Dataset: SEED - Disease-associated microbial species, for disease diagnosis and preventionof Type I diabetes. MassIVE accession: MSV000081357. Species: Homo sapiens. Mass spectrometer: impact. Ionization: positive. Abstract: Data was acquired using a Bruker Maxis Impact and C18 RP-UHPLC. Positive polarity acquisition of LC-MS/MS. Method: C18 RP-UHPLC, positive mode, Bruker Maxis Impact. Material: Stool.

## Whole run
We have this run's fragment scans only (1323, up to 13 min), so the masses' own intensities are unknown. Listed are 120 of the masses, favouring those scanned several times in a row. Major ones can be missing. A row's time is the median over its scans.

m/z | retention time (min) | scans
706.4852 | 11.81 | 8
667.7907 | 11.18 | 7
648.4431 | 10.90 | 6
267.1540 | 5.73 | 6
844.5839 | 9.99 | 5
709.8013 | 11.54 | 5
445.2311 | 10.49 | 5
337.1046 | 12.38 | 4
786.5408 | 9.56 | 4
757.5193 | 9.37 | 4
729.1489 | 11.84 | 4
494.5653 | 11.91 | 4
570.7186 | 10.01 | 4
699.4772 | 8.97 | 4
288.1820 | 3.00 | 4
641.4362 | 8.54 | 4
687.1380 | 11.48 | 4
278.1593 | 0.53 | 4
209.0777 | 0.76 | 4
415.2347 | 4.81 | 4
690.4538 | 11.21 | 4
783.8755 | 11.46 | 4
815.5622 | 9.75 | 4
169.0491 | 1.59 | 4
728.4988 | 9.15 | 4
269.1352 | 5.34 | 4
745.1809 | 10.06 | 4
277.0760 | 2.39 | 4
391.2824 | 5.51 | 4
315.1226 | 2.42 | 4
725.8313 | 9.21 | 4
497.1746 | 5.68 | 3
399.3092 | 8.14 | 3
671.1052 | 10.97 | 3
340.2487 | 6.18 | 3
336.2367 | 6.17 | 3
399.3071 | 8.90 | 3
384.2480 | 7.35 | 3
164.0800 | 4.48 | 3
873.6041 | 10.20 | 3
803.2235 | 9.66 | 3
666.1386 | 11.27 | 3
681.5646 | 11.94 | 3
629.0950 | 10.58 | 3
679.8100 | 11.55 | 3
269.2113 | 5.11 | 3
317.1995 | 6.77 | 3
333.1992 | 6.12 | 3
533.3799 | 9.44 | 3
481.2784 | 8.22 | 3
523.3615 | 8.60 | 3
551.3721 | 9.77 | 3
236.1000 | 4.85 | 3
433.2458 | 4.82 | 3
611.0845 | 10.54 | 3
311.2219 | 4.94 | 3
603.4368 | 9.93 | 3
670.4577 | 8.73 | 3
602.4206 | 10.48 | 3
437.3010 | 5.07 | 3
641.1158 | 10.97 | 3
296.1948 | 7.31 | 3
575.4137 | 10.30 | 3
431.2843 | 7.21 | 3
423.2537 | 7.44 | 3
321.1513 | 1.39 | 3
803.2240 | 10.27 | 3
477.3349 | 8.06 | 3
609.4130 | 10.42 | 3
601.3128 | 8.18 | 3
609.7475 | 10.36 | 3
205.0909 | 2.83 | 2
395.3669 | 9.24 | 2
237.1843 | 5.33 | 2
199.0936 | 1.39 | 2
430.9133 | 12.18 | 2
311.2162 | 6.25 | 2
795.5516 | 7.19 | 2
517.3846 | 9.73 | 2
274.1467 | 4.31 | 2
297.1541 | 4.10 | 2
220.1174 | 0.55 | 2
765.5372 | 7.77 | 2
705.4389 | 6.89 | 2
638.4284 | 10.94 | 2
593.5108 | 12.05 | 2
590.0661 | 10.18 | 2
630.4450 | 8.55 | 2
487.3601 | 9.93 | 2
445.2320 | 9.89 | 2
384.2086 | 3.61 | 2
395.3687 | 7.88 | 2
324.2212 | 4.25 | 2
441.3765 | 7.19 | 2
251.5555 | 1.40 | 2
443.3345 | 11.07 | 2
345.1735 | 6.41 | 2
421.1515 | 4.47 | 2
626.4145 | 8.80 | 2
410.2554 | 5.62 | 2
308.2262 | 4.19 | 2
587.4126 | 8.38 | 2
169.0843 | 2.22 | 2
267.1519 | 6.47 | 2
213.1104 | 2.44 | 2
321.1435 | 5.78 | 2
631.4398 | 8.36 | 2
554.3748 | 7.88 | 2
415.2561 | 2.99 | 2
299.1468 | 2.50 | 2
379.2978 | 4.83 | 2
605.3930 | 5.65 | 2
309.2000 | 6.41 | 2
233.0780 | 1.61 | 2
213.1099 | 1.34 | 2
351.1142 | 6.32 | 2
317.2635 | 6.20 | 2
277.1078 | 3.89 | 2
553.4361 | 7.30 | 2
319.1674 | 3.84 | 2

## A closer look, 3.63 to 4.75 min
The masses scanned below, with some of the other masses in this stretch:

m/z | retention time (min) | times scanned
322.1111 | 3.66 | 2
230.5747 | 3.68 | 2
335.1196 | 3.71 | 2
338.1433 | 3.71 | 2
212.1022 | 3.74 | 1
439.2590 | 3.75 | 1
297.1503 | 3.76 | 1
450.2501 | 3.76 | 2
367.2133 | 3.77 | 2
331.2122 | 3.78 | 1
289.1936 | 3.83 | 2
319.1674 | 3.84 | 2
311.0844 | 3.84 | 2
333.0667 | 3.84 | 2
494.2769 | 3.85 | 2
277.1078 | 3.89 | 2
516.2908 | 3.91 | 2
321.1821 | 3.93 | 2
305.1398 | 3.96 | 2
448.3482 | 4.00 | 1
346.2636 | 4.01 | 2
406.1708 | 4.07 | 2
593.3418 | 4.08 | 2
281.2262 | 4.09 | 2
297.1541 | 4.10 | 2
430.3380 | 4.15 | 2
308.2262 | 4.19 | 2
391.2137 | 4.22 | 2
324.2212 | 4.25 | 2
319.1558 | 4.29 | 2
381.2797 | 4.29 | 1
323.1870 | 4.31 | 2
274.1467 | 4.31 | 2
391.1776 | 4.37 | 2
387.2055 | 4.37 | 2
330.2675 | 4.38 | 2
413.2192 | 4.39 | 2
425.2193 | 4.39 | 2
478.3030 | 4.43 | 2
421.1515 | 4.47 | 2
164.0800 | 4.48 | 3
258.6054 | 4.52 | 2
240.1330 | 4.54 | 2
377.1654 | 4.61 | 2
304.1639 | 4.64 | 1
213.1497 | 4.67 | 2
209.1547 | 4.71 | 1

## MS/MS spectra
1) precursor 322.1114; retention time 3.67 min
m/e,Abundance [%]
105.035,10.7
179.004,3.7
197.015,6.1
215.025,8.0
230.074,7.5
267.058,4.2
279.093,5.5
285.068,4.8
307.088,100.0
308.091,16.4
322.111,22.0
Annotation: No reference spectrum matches. Formula candidates: C16H20NO4S+, score 0.49.

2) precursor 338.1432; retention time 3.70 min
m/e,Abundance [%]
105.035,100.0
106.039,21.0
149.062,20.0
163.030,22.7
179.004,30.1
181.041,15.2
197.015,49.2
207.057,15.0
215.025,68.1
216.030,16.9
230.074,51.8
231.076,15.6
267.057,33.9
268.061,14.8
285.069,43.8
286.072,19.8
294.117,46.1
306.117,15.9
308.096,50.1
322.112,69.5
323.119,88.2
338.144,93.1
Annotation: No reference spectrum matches. Formula candidates: C17H24NO4S+, score 0.41. Mass differences fit CH4O to 306.117.

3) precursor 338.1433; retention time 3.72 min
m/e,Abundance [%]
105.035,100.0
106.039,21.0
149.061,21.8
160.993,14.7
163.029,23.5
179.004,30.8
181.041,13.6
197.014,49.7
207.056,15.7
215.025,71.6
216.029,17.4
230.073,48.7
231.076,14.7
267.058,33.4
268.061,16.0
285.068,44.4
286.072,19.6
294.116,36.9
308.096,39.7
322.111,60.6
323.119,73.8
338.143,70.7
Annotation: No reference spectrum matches. Formula candidates: C17H24NO4S+, score 0.23.

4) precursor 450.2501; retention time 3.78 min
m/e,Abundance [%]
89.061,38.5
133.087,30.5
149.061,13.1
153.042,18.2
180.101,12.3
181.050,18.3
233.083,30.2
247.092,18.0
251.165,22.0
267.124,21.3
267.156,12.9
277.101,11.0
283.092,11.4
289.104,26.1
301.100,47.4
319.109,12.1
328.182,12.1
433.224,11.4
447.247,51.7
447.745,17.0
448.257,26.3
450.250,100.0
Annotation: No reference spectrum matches. Formula: undetermined. Mass differences fit NH3 to 433.224. Low-mass fragments fit 89.061 C4H9O2+. Often a marker: 89.061 (polyethylene glycol unit); isomers are possible.

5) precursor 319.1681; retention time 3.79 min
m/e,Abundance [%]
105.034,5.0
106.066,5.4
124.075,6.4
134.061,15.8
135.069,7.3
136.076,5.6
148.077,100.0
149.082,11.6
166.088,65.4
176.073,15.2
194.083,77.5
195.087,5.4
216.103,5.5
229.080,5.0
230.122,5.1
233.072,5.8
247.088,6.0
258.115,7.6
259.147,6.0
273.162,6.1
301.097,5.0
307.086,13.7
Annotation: Tentative composition C17H23N2O4+. This scan alone may not settle the call. Much of the strong signal is not assigned to this ion.

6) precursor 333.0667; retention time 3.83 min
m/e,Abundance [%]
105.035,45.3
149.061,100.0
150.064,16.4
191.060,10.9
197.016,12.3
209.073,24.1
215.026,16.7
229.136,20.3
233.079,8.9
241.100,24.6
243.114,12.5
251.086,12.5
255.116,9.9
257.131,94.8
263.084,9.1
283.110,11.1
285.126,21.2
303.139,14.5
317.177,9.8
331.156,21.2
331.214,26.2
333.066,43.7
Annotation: Tentative composition C12H14N4NaO4S+. This scan alone may not settle the call.

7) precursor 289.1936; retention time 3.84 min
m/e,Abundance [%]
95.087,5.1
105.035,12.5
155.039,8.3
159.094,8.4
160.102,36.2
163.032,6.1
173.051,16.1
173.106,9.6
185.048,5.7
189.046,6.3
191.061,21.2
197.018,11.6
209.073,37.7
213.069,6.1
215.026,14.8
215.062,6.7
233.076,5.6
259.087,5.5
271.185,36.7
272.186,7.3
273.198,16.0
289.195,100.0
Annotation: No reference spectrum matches. Formula: undetermined. Mass differences fit H2O to 271.185. Low-mass fragments fit 95.087 C7H11+.

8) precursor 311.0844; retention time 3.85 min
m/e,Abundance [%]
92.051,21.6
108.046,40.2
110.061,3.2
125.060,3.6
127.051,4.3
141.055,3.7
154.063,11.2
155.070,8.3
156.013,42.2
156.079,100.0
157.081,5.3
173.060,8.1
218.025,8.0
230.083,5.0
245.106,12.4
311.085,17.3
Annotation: Tentatively Sulfadimethoxine, COc1cc(NS(=O)(=O)c2ccc(N)cc2)nc(OC)n1 or a related isomer (C12H14N4O4S, [M+H]+). This ion alone may not settle the call. Confidence 0.54.
Fragment ions: 127.051: C5H7N2O2+; 155.070: C8H11O3+

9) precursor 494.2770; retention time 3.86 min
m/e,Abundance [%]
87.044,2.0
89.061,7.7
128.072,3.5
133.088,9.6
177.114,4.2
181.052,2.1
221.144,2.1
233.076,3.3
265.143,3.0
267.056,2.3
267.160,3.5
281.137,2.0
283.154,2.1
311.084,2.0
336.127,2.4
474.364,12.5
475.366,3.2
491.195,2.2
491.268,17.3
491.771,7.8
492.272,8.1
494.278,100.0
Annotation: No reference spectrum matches. Formula: undetermined. Low-mass fragments fit 128.072 C6H10NO2+, 89.061 C4H9O2+, 87.044 C4H7O2+. Often a marker: 89.061 (polyethylene glycol unit); isomers are possible.

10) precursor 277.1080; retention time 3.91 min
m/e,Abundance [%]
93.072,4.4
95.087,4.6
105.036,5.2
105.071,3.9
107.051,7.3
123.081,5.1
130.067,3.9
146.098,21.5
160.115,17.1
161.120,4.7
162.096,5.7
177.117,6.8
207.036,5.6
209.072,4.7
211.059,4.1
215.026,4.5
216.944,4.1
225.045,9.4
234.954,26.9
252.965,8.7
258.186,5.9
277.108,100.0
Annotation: Reads as inorganic or metal-containing ion. This scan alone may not settle the call. Confidence 0.55.

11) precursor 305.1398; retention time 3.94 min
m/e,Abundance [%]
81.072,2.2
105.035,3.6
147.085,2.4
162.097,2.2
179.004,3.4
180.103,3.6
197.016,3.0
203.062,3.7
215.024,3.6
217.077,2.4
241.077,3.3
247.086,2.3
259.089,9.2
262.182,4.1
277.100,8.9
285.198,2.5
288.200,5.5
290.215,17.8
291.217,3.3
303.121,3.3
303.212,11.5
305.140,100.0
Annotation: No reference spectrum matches. Formula: undetermined. Low-mass fragments fit 81.072 C6H9+.

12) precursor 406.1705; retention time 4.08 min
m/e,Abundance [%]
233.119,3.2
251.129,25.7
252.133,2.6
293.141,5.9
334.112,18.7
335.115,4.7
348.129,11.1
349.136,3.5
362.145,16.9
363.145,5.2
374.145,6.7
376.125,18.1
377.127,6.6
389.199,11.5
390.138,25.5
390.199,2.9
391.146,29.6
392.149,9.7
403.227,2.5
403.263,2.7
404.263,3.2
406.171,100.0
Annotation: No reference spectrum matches. Formula candidates: C17H28NO10+, score 0.43; C21H28NO5S+, score 0.11. Mass differences fit CH4O to 374.145.

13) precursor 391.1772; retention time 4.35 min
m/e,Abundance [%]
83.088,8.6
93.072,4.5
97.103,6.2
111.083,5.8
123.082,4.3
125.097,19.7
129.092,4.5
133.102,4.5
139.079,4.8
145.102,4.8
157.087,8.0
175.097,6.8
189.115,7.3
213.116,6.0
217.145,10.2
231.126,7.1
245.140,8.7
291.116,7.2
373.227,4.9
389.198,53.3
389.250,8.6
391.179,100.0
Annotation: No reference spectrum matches. Formula: undetermined. Low-mass fragments fit 123.082 C8H11O+.

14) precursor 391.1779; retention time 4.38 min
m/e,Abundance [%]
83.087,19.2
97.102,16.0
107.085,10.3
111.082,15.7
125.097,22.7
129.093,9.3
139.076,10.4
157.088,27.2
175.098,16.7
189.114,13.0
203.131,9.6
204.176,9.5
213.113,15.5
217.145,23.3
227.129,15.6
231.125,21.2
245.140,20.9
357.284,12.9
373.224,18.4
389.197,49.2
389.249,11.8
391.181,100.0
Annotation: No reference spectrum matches. Formula: undetermined. Low-mass fragments fit 111.082 C7H11O+, 97.102 C7H13+, 83.087 C6H11+.

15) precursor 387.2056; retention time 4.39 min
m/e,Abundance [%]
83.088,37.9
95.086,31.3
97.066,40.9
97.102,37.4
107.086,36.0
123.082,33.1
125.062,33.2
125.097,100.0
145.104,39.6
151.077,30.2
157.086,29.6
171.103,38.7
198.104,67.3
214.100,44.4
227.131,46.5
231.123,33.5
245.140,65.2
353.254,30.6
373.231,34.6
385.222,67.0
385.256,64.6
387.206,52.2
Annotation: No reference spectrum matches. Formula: undetermined. Low-mass fragments fit 123.082 C8H11O+, 97.102 C7H13+.

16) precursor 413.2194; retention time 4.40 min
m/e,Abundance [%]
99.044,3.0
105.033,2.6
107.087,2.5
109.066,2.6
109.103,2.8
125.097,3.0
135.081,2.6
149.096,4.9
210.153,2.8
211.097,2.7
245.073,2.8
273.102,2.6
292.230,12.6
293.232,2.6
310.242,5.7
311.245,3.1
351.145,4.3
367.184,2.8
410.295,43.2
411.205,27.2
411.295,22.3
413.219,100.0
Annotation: Tentative composition C19H34NaO8+. This ion alone may not settle the call. Much of the strong signal is not assigned to this ion.

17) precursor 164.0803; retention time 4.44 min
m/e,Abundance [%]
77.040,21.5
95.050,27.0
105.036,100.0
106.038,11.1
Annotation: Tentative composition C10H11O2+. What was isolated is the M+1 isotope of that ion.

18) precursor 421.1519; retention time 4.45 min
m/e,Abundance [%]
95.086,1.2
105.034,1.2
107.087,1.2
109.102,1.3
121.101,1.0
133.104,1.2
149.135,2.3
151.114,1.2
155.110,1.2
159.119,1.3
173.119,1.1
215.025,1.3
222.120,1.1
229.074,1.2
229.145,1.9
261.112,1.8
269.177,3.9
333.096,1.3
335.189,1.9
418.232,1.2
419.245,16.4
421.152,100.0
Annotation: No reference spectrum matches. Formula: undetermined. Low-mass fragments fit 121.101 C9H13+, 109.102 C8H13+, 107.087 C8H11+, 95.086 C7H11+.

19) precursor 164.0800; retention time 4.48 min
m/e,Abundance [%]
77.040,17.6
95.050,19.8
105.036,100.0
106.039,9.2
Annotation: Tentative composition C10H11O2+. What was isolated is the M+1 isotope of that ion.

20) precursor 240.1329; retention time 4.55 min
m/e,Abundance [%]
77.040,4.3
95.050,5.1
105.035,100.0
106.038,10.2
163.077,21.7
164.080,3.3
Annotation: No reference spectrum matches. Formula candidates: C11H18N3O3+, score 0.11.

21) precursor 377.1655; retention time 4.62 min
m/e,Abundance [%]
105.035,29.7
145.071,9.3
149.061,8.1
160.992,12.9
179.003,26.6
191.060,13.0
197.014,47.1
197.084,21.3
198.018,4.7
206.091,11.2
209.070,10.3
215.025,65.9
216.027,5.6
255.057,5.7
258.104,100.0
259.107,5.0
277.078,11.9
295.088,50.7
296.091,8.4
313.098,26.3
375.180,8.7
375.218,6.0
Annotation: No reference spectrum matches. Formula candidates: C18H25N4O3S+, score 0.16.

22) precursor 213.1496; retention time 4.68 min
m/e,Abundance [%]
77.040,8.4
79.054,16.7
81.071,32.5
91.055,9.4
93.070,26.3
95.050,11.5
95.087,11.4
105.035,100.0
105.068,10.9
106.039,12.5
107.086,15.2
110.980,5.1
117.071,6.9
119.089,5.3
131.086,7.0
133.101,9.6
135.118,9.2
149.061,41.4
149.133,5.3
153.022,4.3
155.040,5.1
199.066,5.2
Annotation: Composition C12H21O3+; not identified further. Confidence 0.99.
Fragment ions: 77.040: C6H5+; 79.054: C6H7+; 81.071: C6H9+; 91.055: C7H7+; 93.070: C7H9+; 95.050: C6H7O+; 95.087: C7H11+; 105.035: C7H5O+; 105.068: C8H9+; 107.086: C8H11+; 117.071: C9H9+; 131.086: C10H11+; 133.101: C10H13+; 135.118: C10H15+ (C2H6O3 lost); 149.133: C11H17+ (CH2O2 + H2O lost)

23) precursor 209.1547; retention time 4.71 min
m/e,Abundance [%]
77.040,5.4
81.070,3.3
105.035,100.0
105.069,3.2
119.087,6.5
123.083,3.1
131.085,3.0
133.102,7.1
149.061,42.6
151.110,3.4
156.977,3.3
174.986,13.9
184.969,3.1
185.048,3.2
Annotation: Composition C13H21O2+; not identified further. Confidence 0.99.
Fragment ions: 77.040: C6H5+; 105.035: C7H5O+; 119.087: C9H11+ (C4H10O2 lost); 133.102: C10H13+ (C3H8O2 lost)

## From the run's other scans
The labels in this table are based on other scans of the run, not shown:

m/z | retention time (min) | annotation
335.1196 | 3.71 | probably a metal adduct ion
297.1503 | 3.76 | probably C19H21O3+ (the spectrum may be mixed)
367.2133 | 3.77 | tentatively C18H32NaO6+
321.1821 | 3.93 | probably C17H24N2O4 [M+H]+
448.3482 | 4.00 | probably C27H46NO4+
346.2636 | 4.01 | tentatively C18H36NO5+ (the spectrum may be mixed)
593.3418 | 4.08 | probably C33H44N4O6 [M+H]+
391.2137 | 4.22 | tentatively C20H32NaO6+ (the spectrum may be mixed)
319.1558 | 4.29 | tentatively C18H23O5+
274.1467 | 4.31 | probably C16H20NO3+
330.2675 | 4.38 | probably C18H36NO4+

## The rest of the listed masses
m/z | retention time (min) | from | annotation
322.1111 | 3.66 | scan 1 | unknown
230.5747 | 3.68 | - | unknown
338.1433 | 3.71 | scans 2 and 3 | unknown
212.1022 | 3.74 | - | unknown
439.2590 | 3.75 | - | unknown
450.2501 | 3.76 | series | likely a PEG-type polymer or detergent, one of a series 44.026 Da apart in neutral mass
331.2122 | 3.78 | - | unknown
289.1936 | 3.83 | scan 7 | unknown
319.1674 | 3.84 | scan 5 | tentatively C17H23N2O4+ (the spectrum may be mixed)
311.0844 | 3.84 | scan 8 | tentatively Sulfadimethoxine or an isomer, C12H14N4O4S [M+H]+, often an added standard
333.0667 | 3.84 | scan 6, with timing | probably [M+Na]+ of the molecule that gives 311.0844 (tentatively Sulfadimethoxine or an isomer), often an added standard
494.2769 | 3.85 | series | likely a PEG-type polymer or detergent, one of a series 44.026 Da apart in neutral mass
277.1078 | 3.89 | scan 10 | probably an inorganic or metal-containing ion
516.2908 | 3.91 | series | likely a PEG-type polymer or detergent, one of a series 44.026 Da apart in neutral mass
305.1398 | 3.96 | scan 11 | unknown
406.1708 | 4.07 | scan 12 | unknown
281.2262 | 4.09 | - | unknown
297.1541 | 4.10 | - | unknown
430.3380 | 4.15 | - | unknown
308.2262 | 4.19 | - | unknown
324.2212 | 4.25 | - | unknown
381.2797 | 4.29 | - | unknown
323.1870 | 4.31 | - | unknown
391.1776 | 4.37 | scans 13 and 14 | unknown
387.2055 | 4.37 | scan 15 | unknown
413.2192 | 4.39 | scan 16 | tentatively C19H34NaO8+ (the spectrum may be mixed)
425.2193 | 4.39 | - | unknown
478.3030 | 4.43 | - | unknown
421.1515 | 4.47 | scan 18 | unknown
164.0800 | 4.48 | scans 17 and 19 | perhaps an isotope peak of C10H11O2+
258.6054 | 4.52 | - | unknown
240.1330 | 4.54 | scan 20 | unknown
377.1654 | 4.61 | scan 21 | unknown
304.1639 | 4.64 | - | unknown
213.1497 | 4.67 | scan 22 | C12H21O3+
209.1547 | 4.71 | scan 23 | C13H21O2+

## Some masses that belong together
- At 3.84 min, 2 masses probably come from one molecule, tentatively Sulfadimethoxine or an isomer (C12H14N4O4S), often an added standard: 311.0844 [M+H]+ and 333.0667 [M+Na]+.